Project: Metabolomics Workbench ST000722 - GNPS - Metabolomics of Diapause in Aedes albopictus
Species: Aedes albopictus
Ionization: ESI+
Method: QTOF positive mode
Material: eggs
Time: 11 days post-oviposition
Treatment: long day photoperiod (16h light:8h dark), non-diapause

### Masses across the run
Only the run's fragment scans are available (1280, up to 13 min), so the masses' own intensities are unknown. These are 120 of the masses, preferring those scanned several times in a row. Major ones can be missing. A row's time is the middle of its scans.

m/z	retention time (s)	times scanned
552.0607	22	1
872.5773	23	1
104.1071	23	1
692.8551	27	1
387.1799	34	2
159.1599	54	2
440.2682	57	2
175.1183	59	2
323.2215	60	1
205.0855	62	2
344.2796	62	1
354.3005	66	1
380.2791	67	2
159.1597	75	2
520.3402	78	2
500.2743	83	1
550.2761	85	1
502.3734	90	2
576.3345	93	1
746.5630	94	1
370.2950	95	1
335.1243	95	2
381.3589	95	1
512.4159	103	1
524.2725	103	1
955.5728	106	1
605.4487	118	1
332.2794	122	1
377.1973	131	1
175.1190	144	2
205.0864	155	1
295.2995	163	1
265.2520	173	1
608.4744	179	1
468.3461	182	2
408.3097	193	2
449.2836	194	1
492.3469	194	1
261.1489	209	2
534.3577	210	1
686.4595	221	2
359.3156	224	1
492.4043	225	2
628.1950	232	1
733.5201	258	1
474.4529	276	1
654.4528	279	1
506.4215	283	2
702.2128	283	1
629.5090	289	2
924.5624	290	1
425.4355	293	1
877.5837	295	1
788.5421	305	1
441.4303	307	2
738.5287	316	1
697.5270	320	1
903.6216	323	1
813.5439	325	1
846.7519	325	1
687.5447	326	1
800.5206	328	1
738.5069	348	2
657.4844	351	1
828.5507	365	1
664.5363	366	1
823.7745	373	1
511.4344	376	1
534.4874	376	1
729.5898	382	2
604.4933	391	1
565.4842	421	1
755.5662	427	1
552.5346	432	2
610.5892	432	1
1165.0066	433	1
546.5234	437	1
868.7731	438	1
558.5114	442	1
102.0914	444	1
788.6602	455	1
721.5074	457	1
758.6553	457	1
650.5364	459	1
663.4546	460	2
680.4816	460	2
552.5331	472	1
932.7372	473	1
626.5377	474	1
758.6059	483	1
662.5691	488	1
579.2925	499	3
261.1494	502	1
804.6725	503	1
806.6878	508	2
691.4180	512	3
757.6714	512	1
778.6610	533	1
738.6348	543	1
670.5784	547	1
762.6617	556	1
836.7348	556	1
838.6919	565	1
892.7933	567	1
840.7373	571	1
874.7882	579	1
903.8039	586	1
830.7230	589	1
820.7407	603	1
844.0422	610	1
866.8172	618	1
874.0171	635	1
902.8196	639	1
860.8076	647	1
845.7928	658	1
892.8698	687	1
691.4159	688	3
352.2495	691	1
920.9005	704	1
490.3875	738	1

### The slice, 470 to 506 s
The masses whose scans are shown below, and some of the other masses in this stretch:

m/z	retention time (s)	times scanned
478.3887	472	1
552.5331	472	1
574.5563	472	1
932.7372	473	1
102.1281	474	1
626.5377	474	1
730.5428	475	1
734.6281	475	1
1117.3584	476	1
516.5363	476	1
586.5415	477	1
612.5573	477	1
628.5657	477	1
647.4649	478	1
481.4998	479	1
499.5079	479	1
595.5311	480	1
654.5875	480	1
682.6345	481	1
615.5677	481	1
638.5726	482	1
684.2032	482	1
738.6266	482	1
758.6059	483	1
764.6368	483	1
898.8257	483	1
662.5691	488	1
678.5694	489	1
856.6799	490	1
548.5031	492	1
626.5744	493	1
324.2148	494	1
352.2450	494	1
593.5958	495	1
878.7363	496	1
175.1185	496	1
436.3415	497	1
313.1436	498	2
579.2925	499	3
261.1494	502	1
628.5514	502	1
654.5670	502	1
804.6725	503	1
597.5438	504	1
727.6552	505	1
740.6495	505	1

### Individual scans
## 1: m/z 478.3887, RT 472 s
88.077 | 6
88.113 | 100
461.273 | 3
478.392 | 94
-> Ion formula probably C29H52NO4+. This scan alone may not settle the call.

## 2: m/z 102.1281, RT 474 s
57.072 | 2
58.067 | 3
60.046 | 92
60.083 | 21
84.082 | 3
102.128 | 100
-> Ion formula probably C6H16N+.

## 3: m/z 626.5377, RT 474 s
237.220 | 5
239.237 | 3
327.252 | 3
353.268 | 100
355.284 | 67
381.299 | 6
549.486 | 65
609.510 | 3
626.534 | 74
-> Ion formula probably C37H72NO6+.
Assigned peaks:
  237.220 = C16H29O+
  353.268 = C21H37O4+
  355.284 = C21H39O4+
  381.299 = C23H41O4+
  549.486 = C35H65O4+
  626.534 = C37H72NO6+ (precursor)

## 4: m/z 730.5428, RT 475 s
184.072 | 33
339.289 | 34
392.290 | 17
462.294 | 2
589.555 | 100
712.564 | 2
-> Ion formula probably C40H77NO8P+.
Assigned peaks:
  184.072 = C5H15NO4P+
  339.289 = C21H39O3+
  392.290 = C20H43NO4P+
  589.555 = C39H73O3+

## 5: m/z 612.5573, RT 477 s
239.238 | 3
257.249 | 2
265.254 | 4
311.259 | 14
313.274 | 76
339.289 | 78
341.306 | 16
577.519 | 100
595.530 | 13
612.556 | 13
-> The fragments point to diacylglycerol: DG 16:0_18:1, C37H70O5, [M+NH4]+.
Assigned peaks:
  265.254 = C18H33O+
  311.259 = C19H35O3+
  313.274 = C19H37O3+
  339.289 = C21H39O3+
  341.306 = C21H41O3+
  577.519 = C37H69O4+
  595.530 = C37H71O5+
  612.556 = C37H74NO5+ (precursor)

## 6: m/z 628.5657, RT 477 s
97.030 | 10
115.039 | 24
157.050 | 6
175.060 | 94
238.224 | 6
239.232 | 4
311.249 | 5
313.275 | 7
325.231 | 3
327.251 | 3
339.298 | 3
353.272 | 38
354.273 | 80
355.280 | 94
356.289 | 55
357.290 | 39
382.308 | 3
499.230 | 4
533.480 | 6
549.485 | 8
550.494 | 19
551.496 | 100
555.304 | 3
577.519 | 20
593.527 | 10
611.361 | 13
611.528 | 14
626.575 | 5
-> Small ions: 115.039 C5H7O3+, 97.030 C5H5O2+. No confident formula. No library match.

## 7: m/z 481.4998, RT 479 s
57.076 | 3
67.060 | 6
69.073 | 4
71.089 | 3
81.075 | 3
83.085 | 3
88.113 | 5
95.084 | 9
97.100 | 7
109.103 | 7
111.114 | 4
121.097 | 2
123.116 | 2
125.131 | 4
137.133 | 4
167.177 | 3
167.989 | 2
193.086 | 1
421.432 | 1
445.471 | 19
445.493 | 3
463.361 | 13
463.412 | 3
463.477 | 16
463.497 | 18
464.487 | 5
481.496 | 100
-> Ion formula probably C32H65O2+. This scan alone may not settle the call.

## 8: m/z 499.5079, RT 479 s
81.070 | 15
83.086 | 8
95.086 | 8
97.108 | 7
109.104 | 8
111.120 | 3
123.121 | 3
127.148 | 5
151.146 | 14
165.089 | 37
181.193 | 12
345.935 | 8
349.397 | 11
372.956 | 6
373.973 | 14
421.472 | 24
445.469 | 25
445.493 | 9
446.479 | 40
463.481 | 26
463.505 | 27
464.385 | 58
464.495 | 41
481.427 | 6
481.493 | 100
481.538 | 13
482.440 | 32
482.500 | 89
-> Ion formula probably C32H67O3+. This ion alone may not settle the call.

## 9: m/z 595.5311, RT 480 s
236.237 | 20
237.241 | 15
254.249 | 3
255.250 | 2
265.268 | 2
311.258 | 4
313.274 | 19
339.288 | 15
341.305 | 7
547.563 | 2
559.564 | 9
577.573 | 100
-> Comes out with scan 5, and together they fit one molecule, C37H70O5, as [M+NH4]+ there and [M+H]+ here. That would make the ion C37H71O5+.

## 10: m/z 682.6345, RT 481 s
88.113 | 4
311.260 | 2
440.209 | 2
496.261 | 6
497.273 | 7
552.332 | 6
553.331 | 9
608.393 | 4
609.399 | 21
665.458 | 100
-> Ion formula probably C42H84NO5+. Much of the strong signal is not assigned to this ion.

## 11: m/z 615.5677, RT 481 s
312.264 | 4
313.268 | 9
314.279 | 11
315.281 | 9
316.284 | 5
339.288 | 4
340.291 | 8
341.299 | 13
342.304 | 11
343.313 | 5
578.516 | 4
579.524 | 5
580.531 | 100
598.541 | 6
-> Neutral losses: H2O + NH3 to 580.531. Ranked ion formulas (unconfirmed): C36H75N2O5+ 0.73. Top candidate: [M+NH4]+ of C36H71NO5. Assuming C36H75N2O5+: fragment formulas: 598.541 C36H72NO5+, 580.531 C36H70NO4+, 316.284 C18H38NO3+, 315.281 C21H35N2+. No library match.

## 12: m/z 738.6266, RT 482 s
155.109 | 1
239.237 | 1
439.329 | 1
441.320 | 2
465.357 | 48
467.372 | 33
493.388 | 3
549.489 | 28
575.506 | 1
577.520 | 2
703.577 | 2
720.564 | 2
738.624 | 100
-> [M+NH4]+ of C44H80O7; a weak lead is CCCCCC=CCC=CCCCCCCCC(=O)OCC(CO)COC(=O)CCCC(=O)OC(CCCCCCCC)CCCCCCCC or something close to it.
Assigned peaks:
  441.320 = C25H45O6+
  465.357 = C28H49O5+
  467.372 = C28H51O5+
  493.388 = C30H53O5+
  549.489 = C35H65O4+
  577.520 = C37H69O4+
  738.624 = C44H84NO7+ (precursor)

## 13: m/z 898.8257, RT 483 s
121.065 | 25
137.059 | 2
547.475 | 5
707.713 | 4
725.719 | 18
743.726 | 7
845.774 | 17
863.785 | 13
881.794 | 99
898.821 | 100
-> Neutral losses: NH3 to 881.794, H2O + NH3 to 863.785. No confident formula. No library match.

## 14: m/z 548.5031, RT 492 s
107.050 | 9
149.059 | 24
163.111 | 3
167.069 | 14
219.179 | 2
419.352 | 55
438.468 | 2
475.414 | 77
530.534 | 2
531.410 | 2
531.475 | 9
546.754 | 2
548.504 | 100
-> [M+NH4]+ of C35H62O3; probably Irganox 1076, CCCCCCCCCCCCCCCCCCOC(=O)CCc1cc(C(C)(C)C)c(O)c(C(C)(C)C)c1 or a near isomer. Likely class: Fatty Acyls.
Assigned peaks:
  107.050 = C7H7O+
  149.059 = C9H9O2+
  163.111 = C11H15O+
  419.352 = C27H47O3+
  475.414 = C31H55O3+
  531.475 = C35H63O3+
  548.504 = C35H66NO3+ (precursor)

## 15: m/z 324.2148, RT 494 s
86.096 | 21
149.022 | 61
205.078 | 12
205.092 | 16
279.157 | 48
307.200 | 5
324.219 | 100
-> Neutral losses: C2H7N to 279.157. Small ions: 86.096 C5H12N+. Ranked ion formulas (unconfirmed): C18H30NO4+ 0.15. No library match.

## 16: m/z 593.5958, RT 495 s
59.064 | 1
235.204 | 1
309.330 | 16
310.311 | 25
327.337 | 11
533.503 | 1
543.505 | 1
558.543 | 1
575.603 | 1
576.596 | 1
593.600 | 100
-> [M+H]+ of C38H76N2O2; probably CCCCCCCCCCCCCCCCCC(=O)NCCNC(=O)CCCCCCCCCCCCCCCCC or a near isomer.
Assigned peaks:
  310.311 = C20H40NO+
  327.337 = C20H43N2O+
  593.600 = C38H77N2O2+ (precursor)

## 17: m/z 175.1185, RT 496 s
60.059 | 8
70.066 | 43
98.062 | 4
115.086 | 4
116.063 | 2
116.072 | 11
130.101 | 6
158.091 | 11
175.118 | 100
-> Composition C6H15N4O2+; not identified further. This scan alone may not settle the call.

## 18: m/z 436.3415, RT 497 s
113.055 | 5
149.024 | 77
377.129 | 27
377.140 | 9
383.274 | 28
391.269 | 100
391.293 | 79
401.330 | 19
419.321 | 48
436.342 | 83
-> Ion formula probably C26H46NO4+. This spectrum alone may not be enough to confirm it.

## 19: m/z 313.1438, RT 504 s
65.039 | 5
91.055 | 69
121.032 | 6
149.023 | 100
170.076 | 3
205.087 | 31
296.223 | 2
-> [M+H]+ of C19H20O4; probably Benzyl butyl phthalate, CCCCOC(=O)c1ccccc1C(=O)OCc1ccccc1 or a near isomer.
Assigned peaks:
  65.039 = C5H5+
  91.055 = C7H7+
  149.023 = C8H5O3+
Candidates for C19H20O4 [M+H]+, with the chance of each:
  Benzyl butyl phthalate, CCCCOC(=O)c1ccccc1C(=O)OCc1ccccc1, p=0.45
  none of these, p=0.55

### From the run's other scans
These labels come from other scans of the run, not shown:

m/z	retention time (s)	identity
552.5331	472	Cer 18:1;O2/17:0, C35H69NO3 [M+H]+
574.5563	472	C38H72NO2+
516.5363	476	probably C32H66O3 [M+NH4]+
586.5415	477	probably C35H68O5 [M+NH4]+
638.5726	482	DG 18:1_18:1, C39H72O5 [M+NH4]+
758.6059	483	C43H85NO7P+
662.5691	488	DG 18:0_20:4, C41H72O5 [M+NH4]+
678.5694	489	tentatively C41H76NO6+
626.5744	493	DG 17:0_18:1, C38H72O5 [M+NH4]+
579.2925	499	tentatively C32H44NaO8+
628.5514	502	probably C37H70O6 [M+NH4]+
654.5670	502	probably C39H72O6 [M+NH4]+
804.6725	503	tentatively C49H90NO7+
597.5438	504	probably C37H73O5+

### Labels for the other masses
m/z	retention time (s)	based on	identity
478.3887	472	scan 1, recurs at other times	tentatively C29H52NO4+ (perhaps background, or a peak's tail)
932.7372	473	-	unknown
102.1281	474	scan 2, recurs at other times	tentatively C6H16N+ (perhaps background, or a peak's tail)
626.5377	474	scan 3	tentatively C37H72NO6+
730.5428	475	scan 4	tentatively C40H77NO8P+
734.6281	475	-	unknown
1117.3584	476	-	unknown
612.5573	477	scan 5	DG 16:0_18:1, C37H70O5 [M+NH4]+
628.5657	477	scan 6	unknown
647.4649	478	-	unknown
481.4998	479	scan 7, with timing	probably [M+H-H2O]+ of the molecule that gives 516.5363 (C32H66O3)
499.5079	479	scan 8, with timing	probably [M+H]+ of the molecule that gives 516.5363 (C32H66O3)
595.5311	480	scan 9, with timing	probably [M+H]+ of the molecule that gives 612.5573 (DG 16:0_18:1)
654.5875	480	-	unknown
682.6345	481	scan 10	tentatively C42H84NO5+ (the spectrum may be mixed)
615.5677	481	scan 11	unknown
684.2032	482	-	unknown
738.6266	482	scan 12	tentatively CCCCCC=CCC=CCCCCCCCC(=O)OCC(CO)COC(=O)CCCC(=O)OC(CCCCCCCC)CCCCCCCC or an isomer, C44H80O7 [M+NH4]+
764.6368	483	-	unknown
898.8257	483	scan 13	unknown
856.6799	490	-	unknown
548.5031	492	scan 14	likely Irganox 1076 or an isomer, C35H62O3 [M+NH4]+, usually a lab contaminant
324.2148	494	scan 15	unknown
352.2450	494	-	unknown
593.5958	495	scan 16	likely CCCCCCCCCCCCCCCCCC(=O)NCCNC(=O)CCCCCCCCCCCCCCCCC or an isomer, C38H76N2O2 [M+H]+, usually a lab contaminant
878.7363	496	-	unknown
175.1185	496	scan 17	probably C6H15N4O2+
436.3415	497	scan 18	tentatively C26H46NO4+
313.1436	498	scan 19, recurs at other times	likely Benzyl butyl phthalate or an isomer, C19H20O4 [M+H]+, usually a lab contaminant (perhaps background, or a peak's tail)
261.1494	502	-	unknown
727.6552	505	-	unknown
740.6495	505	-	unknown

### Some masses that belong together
- At 476 s, 3 masses probably come from one molecule, C32H66O3: 516.5363 [M+NH4]+, 499.5079 [M+H]+ and 481.4998 [M+H-H2O]+.
- At 477 s, 2 masses probably come from one molecule, DG 16:0_18:1 (C37H70O5): 612.5573 [M+NH4]+ and 595.5311 [M+H]+.